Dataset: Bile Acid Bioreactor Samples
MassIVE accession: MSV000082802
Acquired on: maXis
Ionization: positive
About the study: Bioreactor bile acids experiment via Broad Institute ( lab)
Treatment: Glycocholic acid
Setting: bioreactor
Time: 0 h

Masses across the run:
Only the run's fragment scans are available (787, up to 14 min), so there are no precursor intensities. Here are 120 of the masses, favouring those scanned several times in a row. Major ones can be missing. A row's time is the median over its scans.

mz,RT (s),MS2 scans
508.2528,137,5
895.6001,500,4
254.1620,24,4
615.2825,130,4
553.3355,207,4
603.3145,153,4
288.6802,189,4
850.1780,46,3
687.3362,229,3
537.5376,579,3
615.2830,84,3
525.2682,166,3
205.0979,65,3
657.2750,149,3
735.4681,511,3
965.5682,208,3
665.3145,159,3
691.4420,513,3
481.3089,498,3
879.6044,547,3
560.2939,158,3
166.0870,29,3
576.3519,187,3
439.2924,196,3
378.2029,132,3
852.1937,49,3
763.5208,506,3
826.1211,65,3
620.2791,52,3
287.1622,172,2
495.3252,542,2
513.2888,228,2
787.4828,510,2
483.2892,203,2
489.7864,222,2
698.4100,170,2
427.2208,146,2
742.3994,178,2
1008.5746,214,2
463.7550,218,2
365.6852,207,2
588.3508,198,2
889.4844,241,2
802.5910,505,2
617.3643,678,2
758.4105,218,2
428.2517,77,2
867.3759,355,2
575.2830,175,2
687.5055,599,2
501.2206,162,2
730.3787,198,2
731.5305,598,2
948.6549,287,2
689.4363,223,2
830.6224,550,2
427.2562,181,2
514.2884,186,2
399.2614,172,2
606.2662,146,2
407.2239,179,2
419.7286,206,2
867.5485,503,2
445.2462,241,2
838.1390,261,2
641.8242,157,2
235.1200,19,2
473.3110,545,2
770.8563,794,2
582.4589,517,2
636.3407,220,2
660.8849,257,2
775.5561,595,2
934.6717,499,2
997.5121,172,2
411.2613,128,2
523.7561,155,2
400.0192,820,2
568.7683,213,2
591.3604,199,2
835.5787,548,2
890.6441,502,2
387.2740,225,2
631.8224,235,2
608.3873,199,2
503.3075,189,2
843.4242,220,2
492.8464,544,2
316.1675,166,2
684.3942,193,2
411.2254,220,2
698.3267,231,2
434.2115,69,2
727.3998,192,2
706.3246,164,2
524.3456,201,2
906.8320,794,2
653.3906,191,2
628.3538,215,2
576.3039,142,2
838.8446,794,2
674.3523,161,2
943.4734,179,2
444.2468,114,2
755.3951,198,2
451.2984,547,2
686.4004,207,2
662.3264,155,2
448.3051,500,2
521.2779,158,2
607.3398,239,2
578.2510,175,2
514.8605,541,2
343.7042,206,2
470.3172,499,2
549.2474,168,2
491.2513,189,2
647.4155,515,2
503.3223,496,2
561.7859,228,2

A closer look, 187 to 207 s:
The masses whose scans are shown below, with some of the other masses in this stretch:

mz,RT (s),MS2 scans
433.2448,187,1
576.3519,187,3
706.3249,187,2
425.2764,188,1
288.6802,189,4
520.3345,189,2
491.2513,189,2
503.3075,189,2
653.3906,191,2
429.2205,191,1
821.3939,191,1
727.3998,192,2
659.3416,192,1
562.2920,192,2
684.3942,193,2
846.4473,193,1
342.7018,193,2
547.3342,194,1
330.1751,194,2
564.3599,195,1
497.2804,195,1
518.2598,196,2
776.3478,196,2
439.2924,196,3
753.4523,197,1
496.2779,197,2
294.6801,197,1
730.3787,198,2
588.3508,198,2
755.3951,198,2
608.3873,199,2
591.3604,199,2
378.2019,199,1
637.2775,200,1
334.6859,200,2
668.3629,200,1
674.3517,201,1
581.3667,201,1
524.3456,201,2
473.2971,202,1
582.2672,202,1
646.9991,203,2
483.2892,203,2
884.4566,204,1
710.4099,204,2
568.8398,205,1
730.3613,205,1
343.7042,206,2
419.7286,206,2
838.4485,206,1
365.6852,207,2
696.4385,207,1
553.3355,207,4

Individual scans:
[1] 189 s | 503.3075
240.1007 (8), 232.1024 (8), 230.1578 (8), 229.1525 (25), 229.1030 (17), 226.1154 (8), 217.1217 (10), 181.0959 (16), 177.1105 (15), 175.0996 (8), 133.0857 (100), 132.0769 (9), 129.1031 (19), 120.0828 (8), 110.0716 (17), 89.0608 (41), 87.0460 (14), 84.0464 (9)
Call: By mass alone: 89.0608 C4H9O2+, 87.0460 C4H7O2+, 84.0464 C4H6NO+. No confident formula. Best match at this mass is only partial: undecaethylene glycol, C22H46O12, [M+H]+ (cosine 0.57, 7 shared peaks).

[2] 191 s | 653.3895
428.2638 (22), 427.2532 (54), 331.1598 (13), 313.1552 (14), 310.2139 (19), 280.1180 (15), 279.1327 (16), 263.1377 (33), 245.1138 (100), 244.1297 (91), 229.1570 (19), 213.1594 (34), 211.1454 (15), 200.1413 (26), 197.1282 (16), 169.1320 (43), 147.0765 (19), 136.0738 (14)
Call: Peaks explained: 244.1297 C10H18N3O4+, 213.1594 C11H21N2O2+. Likely formula C31H52N6O9 ([M+H]+, ion C31H53N6O9+). Estimated probability 0.75.
Possible structures for C31H52N6O9 [M+H]+ (probability):
- CC(C)CC(NC(=O)C(N)C(C)C)C(=O)N1CCCC1C(=O)NC(C(=O)N1CCCC1C(=O)NC(CCC(=O)O)C(=O)O)C(C)C: 0.33
- none of these: 0.67

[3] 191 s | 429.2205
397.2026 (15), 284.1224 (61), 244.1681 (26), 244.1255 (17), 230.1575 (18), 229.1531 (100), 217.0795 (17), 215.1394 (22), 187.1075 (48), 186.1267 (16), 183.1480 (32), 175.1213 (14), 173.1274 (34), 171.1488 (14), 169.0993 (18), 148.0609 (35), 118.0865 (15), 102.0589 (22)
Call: By mass alone: 118.0865 C5H12NO2+. No confident formula. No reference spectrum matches.

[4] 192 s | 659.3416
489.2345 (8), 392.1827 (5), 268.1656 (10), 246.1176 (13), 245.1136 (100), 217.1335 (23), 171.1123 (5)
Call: Peaks explained: 268.1656 C13H22N3O3+, 217.1335 C13H17N2O+. [M+H]+ of C32H46N6O9; probably CC(NC(=O)C(N)C(C)C)C(=O)N1CCCC1C(=O)NC(Cc1ccccc1)C(=O)N1CCCC1C(=O)NC(CCC(=O)O)C(=O)O or a near isomer. Estimated probability 0.80. Likely class: Carboxylic acids and derivatives.

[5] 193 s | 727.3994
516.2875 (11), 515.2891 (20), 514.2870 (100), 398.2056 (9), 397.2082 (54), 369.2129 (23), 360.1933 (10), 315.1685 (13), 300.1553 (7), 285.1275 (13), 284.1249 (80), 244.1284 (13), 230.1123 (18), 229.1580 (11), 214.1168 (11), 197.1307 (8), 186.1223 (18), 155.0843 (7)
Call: Fragments: 229.1580 C16H21O+, 155.0843 C12H11+. Best ion formula, uncertain: C32H55N8O11+. Estimated probability 0.88.

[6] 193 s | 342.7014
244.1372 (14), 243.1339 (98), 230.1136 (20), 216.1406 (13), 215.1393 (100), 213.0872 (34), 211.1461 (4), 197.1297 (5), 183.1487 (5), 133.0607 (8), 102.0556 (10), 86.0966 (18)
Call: By mass alone: 102.0556 C4H8NO2+, 86.0966 C5H12N+. No confident formula. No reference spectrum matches.

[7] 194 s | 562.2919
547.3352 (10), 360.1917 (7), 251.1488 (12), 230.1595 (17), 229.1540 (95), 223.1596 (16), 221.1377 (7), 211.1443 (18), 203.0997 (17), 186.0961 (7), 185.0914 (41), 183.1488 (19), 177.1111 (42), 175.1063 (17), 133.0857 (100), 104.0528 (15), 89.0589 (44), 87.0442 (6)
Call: Peaks explained: 229.1540 C11H21N2O3+, 185.0914 C8H13N2O3+, 133.0857 C6H13O3+, 89.0589 C4H9O2+. Likely formula C24H43N5O8S ([M+H]+, ion C24H44N5O8S+). Estimated probability 0.78.

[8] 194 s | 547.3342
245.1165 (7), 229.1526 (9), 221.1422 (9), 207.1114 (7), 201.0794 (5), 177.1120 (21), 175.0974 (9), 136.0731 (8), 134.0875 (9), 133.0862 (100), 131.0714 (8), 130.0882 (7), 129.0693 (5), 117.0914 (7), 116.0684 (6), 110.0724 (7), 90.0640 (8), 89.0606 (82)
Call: Assigned ions: 177.1120 C8H17O4+, 133.0862 C6H13O3+, 89.0606 C4H9O2+. [M+H]+ of C24H50O13, probably dodecaethylene glycol, OCCOCCOCCOCCOCCOCCOCCOCCOCCOCCOCCOCCO. Estimated probability 0.83. Likely class: Organooxygen compounds.
Possible structures for C24H50O13 [M+H]+ (probability):
- dodecaethylene glycol, OCCOCCOCCOCCOCCOCCOCCOCCOCCOCCOCCOCCO: 0.83
- OCCOCCOCCOCCOCCOCCCCOCCOCCOCCOCCOCCOO: 0.04
- none of these: 0.13

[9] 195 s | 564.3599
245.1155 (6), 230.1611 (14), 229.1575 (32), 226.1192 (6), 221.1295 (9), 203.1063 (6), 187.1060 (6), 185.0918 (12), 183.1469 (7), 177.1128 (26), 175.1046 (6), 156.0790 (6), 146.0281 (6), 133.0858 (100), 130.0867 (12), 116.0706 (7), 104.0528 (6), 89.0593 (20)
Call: Appears at about the same time as scan 8, and together they fit one molecule, C24H50O13, as [M+H]+ there and [M+NH4]+ here. Fragments: 229.1575 C16H21O+, 133.0858 C6H13O3+. [M+NH4]+ of C24H50O13, probably dodecaethylene glycol, OCCOCCOCCOCCOCCOCCOCCOCCOCCOCCOCCOCCO. Estimated probability 0.82.
Possible structures for C24H50O13 [M+NH4]+ (probability):
- dodecaethylene glycol, OCCOCCOCCOCCOCCOCCOCCOCCOCCOCCOCCOCCO: 0.82
- none of these: 0.18

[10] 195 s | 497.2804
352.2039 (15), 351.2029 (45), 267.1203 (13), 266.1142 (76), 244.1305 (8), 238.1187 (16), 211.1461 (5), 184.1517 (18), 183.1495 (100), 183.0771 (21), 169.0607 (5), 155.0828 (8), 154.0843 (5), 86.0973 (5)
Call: Likely formula C23H37N5O7 ([M+H]+, ion C23H38N5O7+). Estimated probability 0.88. Likely class: Polypeptides. What was isolated is the M+1 isotope of that ion.

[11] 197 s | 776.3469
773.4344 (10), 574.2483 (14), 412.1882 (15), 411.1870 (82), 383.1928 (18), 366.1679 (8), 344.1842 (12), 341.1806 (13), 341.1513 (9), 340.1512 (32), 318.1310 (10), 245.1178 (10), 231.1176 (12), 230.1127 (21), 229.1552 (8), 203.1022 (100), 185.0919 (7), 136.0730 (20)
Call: Peaks explained: 231.1176 C18H15+, 229.1552 C11H21N2O3+, 185.0919 C8H13N2O3+, 136.0730 C3H10N3O3+. Likely formula C35H49N7O13 ([M+H]+, ion C35H50N7O13+). Estimated probability 0.89. Likely class: Polypeptides.

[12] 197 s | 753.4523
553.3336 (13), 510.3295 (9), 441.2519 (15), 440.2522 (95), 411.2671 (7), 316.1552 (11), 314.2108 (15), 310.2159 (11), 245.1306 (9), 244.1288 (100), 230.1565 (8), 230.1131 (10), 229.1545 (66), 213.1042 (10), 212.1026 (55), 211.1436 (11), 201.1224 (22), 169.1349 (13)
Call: Fragment formulas: 212.1026 C9H14N3O3+, 169.1349 C9H17N2O+. Likely formula C35H60N8O10 ([M+H]+, ion C35H61N8O10+). Estimated probability 0.80.

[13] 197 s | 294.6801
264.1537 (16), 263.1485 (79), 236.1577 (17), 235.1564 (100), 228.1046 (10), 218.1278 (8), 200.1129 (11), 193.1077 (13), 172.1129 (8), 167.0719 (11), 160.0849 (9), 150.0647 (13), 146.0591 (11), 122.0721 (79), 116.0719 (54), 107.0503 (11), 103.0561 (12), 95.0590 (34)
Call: No confident formula. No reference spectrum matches.

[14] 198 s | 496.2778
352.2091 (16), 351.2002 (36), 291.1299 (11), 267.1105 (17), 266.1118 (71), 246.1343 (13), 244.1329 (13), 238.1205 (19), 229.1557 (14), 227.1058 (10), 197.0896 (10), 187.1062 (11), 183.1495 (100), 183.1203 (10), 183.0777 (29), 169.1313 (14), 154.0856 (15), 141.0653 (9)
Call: Likely formula C23H37N5O7 ([M+H]+, ion C23H38N5O7+). Estimated probability 0.92. Likely class: Polypeptides. This scan alone may not settle the call.
Possible structures for C23H37N5O7 [M+H]+ (probability):
- CCC(C)C(NC(=O)C1CCCN1C(=O)CNC(=O)C1CCC(=O)N1)C(=O)NC(C(=O)O)C(C)C (in silico): 0.13
- CC(C)CC(NC(=O)C1CCCN1C(=O)CNC(=O)C1CCC(=O)N1)C(=O)NC(C(=O)O)C(C)C (in silico): 0.03
- none of these: 0.84

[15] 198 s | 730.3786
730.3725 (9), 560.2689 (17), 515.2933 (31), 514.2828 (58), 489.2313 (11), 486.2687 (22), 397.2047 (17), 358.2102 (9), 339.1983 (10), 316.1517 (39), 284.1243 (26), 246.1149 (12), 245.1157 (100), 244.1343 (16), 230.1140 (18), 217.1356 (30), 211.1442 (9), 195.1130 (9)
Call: Candidate ion formulas, none certain: C32H61NO15P+, score 0.12. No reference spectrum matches.

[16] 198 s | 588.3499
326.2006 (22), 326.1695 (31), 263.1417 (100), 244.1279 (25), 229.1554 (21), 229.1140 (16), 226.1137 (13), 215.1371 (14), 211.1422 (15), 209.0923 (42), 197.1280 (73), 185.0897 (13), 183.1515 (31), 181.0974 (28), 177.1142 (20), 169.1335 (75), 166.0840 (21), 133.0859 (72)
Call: No confident formula. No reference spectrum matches.

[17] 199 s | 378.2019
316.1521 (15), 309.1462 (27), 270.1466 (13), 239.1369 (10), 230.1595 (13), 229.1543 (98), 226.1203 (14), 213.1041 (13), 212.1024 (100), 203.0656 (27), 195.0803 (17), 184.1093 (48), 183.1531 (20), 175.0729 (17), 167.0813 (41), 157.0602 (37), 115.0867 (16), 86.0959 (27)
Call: Reads as magnesium adduct ion (MgC18H30N2O5+). Estimated probability 0.60.

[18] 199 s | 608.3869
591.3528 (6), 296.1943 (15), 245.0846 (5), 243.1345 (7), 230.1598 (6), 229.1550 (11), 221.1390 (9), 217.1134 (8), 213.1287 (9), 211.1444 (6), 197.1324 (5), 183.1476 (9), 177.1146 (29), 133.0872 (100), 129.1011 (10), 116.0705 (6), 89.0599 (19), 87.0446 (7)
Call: Fragments: 213.1287 C15H17O+, 133.0872 C6H13O3+, 89.0599 C4H9O2+. Best ion formula, uncertain: C26H58NO14+. Estimated probability 0.83. Likely class: Organooxygen compounds.

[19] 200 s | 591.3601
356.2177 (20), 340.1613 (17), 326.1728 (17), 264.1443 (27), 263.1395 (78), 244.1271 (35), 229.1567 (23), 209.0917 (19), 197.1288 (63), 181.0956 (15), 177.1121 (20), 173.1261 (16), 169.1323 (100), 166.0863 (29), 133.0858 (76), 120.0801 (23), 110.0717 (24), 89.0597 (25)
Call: By mass alone: 89.0597 C4H9O2+. No confident formula. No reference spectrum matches.

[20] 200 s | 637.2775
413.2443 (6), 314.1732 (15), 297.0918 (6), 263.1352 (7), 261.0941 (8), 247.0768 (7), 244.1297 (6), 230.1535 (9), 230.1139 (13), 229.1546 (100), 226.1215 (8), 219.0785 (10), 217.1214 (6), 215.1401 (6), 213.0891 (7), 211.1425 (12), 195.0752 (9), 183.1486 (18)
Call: Assigned ions: 229.1546 C11H21N2O3+, 183.1486 C10H19N2O+. Best ion formula, uncertain: C26H45N4O12S+. Estimated probability 0.54.

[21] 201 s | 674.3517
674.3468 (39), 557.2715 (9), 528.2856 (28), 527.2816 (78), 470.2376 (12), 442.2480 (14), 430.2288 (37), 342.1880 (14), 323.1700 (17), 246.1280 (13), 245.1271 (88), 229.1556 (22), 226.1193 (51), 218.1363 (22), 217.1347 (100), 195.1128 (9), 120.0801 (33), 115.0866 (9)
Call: [M+H]+ of C32H47N7O9; probably CC(C)C(NC(=O)C(CO)NC(=O)C(CCC(N)=O)NC(=O)C1CCCN1C(=O)C1CCCN1C(=O)C(N)Cc1ccccc1)C(=O)O or a near isomer. Estimated probability 0.73. Likely class: Polypeptides.

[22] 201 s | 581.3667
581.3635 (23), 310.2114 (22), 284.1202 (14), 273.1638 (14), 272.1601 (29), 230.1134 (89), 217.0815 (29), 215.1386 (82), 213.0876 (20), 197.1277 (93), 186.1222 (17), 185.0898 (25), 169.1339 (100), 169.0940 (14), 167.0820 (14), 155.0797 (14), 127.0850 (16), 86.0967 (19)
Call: Assigned ions: 197.1277 C10H17N2O2+, 169.1339 C9H17N2O+. Tentatively CC(C)CC(NC(=O)C(NC(=O)C1CCCN1)C(C)C)C(=O)NCC(=O)N1CCCC1C(=O)NC(C(=O)O)C(C)C or a related isomer (C28H48N6O7, [M+H]+). Estimated probability 0.51.
Possible structures for C28H48N6O7 [M+H]+ (probability):
- CC(C)CC(NC(=O)C(NC(=O)C1CCCN1)C(C)C)C(=O)NCC(=O)N1CCCC1C(=O)NC(C(=O)O)C(C)C: 0.41
- none of these: 0.59

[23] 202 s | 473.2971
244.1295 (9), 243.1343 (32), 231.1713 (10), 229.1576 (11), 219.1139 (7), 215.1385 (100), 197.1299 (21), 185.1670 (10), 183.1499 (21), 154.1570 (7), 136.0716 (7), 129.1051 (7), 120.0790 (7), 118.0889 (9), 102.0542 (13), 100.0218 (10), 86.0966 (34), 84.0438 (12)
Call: Fragments: 243.1343 C11H19N2O4+, 215.1385 C10H19N2O3+, 86.0966 C5H12N+. Best ion formula, uncertain: C22H41N4O7+. Estimated probability 0.58.

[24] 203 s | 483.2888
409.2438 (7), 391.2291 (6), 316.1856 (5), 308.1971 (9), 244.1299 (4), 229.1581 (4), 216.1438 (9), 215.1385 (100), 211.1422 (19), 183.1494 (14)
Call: Candidate ion formulas, none certain: C25H43N2O5S+, score 0.11. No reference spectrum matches.

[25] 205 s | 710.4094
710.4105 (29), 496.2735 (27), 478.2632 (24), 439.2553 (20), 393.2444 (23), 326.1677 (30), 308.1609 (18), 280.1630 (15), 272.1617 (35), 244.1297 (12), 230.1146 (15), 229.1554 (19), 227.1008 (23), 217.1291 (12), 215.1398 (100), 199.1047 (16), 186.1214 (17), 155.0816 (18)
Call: Fragment formulas: 229.1554 C11H21N2O3+, 215.1398 C10H19N2O3+, 155.0816 C7H11N2O2+. Tentatively CC(C)CC(NC(=O)C(NC(=O)C1CCCN1C(=O)C(N)CCC(=O)O)C(C)C)C(=O)NCC(=O)N1CCCC1C(=O)NC(C(=O)O)C(C)C or a related isomer (C33H55N7O10, [M+H]+). Estimated probability 0.51.
Possible structures for C33H55N7O10 [M+H]+ (probability):
- CC(C)CC(NC(=O)C(NC(=O)C1CCCN1C(=O)C(N)CCC(=O)O)C(C)C)C(=O)NCC(=O)N1CCCC1C(=O)NC(C(=O)O)C(C)C: 0.35
- none of these: 0.65

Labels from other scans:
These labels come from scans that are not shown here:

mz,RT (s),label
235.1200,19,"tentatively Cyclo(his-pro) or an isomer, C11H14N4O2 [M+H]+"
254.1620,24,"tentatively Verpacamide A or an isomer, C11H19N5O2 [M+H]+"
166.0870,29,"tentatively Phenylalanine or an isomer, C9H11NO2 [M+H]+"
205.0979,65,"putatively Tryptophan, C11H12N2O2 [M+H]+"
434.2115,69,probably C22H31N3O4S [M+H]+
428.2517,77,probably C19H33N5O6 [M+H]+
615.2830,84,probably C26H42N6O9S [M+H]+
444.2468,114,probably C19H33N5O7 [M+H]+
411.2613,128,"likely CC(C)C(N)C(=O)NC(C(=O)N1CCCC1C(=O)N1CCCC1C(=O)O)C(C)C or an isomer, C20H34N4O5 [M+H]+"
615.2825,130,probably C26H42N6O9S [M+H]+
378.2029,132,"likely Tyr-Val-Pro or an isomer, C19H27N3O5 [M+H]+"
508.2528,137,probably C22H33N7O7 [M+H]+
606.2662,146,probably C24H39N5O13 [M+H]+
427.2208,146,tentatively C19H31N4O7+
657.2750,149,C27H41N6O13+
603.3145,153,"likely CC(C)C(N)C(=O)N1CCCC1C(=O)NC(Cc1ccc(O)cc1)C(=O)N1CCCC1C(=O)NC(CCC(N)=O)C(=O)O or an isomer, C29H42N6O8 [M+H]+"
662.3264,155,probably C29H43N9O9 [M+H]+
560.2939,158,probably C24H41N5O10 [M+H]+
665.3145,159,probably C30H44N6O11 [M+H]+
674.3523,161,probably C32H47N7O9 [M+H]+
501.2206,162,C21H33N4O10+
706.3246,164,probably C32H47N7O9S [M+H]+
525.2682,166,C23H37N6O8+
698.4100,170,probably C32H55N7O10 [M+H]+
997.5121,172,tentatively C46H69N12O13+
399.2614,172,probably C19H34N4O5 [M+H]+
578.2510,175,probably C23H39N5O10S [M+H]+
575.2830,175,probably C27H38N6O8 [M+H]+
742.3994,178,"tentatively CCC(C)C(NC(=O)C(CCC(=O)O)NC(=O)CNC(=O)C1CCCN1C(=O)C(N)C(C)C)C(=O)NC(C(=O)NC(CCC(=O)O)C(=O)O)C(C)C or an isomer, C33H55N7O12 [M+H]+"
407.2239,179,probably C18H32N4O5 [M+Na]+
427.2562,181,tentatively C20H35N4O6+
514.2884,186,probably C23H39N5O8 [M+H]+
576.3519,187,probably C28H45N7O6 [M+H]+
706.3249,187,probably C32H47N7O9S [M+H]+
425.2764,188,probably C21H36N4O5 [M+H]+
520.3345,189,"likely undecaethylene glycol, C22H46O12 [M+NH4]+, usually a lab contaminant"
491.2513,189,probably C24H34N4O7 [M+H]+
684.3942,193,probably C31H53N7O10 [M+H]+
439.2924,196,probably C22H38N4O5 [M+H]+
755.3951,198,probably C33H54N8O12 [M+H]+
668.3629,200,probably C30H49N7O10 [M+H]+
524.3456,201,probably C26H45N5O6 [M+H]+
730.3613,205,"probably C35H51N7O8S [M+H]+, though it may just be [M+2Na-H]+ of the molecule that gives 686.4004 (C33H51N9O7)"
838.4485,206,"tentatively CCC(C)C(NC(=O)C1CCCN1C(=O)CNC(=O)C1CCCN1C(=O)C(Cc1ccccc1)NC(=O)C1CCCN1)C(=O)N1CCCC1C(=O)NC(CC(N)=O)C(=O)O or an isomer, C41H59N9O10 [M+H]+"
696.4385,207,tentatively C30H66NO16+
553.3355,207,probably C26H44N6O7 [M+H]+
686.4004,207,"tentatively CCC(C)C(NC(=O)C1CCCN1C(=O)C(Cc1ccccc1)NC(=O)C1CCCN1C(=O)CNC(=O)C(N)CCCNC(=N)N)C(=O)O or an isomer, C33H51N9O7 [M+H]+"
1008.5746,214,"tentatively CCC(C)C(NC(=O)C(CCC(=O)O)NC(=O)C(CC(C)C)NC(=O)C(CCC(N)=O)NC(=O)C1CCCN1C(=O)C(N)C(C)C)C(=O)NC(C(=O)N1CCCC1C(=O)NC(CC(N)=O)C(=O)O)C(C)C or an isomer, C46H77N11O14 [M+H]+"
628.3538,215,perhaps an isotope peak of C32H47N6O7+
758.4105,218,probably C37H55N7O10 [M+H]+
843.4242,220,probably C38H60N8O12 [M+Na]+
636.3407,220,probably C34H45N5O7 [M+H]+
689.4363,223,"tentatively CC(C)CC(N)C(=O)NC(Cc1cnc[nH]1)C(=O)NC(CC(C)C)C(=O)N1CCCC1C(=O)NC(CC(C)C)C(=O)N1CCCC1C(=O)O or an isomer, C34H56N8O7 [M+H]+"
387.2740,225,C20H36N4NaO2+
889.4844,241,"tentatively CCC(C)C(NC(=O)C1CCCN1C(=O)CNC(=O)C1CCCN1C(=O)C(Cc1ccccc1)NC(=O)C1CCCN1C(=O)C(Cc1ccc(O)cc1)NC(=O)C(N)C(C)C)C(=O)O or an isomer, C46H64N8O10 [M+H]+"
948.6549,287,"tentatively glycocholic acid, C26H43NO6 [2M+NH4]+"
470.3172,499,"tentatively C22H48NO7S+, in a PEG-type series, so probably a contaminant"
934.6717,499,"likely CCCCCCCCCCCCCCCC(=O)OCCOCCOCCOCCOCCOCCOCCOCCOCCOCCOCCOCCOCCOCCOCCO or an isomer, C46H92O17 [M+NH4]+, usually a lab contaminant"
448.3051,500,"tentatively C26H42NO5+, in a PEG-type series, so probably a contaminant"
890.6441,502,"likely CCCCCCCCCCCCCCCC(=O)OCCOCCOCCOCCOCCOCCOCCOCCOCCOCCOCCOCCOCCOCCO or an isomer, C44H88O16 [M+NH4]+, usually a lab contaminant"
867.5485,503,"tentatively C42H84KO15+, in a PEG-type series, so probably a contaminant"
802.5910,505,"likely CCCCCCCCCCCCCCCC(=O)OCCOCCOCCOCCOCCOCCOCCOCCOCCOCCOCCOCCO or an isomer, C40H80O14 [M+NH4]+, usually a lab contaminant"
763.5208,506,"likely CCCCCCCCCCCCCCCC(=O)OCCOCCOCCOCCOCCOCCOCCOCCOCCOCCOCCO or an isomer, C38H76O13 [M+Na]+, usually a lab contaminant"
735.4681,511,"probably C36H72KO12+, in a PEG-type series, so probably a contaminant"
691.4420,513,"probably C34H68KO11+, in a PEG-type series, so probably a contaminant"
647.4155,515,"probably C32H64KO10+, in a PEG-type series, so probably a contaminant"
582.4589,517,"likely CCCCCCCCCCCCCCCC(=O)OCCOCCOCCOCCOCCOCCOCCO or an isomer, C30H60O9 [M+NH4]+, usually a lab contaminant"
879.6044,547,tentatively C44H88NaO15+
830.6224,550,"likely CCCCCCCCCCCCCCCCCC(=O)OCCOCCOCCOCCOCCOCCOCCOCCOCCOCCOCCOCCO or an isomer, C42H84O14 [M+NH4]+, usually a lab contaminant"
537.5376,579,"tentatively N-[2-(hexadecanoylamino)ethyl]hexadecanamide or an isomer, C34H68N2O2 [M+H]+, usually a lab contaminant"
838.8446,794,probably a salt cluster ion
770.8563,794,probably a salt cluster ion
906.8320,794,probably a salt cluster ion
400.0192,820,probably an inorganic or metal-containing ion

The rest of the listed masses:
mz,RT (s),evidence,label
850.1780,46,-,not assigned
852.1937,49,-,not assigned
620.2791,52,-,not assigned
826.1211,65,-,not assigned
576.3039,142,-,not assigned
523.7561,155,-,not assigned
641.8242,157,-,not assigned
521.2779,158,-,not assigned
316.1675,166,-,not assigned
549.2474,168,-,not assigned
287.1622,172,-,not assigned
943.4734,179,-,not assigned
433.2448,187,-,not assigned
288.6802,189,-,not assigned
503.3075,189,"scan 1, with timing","probably [M+H]+ of the molecule that gives 520.3345 (likely undecaethylene glycol), usually a lab contaminant"
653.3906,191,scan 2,probably C31H52N6O9 [M+H]+
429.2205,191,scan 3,not assigned
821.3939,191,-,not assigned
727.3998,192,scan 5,tentatively C32H55N8O11+
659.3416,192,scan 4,"likely CC(NC(=O)C(N)C(C)C)C(=O)N1CCCC1C(=O)NC(Cc1ccccc1)C(=O)N1CCCC1C(=O)NC(CCC(=O)O)C(=O)O or an isomer, C32H46N6O9 [M+H]+"
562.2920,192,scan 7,probably C24H43N5O8S [M+H]+
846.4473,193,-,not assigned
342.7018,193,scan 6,not assigned
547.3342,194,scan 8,"likely dodecaethylene glycol, C24H50O13 [M+H]+, usually a lab contaminant"
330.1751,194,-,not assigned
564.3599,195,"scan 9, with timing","probably [M+NH4]+ of the molecule that gives 547.3342 (likely dodecaethylene glycol), usually a lab contaminant"
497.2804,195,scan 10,perhaps an isotope peak of C23H38N5O7+
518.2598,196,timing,probably [M+Na]+ of the molecule that gives 496.2779 (C23H37N5O7)
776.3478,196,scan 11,probably C35H49N7O13 [M+H]+
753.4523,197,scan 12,probably C35H60N8O10 [M+H]+
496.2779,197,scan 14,probably C23H37N5O7 [M+H]+
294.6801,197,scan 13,not assigned
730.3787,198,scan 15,not assigned
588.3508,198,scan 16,not assigned
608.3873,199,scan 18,tentatively C26H58NO14+
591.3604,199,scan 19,not assigned
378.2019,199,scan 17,probably a magnesium adduct ion
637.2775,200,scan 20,tentatively C26H45N4O12S+
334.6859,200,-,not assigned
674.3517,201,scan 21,"likely CC(C)C(NC(=O)C(CO)NC(=O)C(CCC(N)=O)NC(=O)C1CCCN1C(=O)C1CCCN1C(=O)C(N)Cc1ccccc1)C(=O)O or an isomer, C32H47N7O9 [M+H]+"
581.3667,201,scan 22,"tentatively CC(C)CC(NC(=O)C(NC(=O)C1CCCN1)C(C)C)C(=O)NCC(=O)N1CCCC1C(=O)NC(C(=O)O)C(C)C or an isomer, C28H48N6O7 [M+H]+"
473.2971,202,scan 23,tentatively C22H41N4O7+
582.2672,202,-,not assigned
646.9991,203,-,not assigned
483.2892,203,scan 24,not assigned
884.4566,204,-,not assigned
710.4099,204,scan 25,"tentatively CC(C)CC(NC(=O)C(NC(=O)C1CCCN1C(=O)C(N)CCC(=O)O)C(C)C)C(=O)NCC(=O)N1CCCC1C(=O)NC(C(=O)O)C(C)C or an isomer, C33H55N7O10 [M+H]+"
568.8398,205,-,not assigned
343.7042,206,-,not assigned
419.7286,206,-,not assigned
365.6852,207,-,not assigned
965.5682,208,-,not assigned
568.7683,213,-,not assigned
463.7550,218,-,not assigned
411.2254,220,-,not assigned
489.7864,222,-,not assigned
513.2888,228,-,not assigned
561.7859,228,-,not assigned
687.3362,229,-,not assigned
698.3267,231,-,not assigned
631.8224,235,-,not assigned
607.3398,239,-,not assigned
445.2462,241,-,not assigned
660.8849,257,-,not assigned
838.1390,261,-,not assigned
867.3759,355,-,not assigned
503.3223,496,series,"likely a PEG-type polymer or detergent, one of a series with steps of C2H4O"
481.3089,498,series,"likely a PEG-type polymer or detergent, one of a series with steps of C2H4O"
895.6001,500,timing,"probably [M+Na]+ of the molecule that gives 890.6441 (C44H88O16), usually a lab contaminant"
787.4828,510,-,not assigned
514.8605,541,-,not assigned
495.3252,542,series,"likely a PEG-type polymer or detergent, one of a series with steps of C2H4O"
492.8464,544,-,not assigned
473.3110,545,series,"likely a PEG-type polymer or detergent, one of a series with steps of C2H4O"
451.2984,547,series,"likely a PEG-type polymer or detergent, one of a series with steps of C2H4O"
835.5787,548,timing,"probably [M+Na]+ of the molecule that gives 830.6224 (C42H84O14), usually a lab contaminant"
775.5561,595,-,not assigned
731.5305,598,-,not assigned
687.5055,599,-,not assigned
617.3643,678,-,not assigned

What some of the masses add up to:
- At 189 s, 2 masses probably come from one molecule, likely undecaethylene glycol (C22H46O12), usually a lab contaminant: 520.3345 [M+NH4]+ and 503.3075 [M+H]+.
- At 194 s, 2 masses probably come from one molecule, likely dodecaethylene glycol (C24H50O13), usually a lab contaminant: 547.3342 [M+H]+ and 564.3599 [M+NH4]+.
- At 197 s, 2 masses probably come from one molecule, C23H37N5O7: 496.2779 [M+H]+ and 518.2598 [M+Na]+.
- At 502 s, 2 masses probably come from one molecule, likely CCCCCCCCCCCCCCCC(=O)OCCOCCOCCOCCOCCOCCOCCOCCOCCOCCOCCOCCOCCOCCO or an isomer (C44H88O16), usually a lab contaminant: 890.6441 [M+NH4]+ and 895.6001 [M+Na]+.
- At 550 s, 2 masses probably come from one molecule, likely CCCCCCCCCCCCCCCCCC(=O)OCCOCCOCCOCCOCCOCCOCCOCCOCCOCCOCCOCCO or an isomer (C42H84O14), usually a lab contaminant: 830.6224 [M+NH4]+ and 835.5787 [M+Na]+.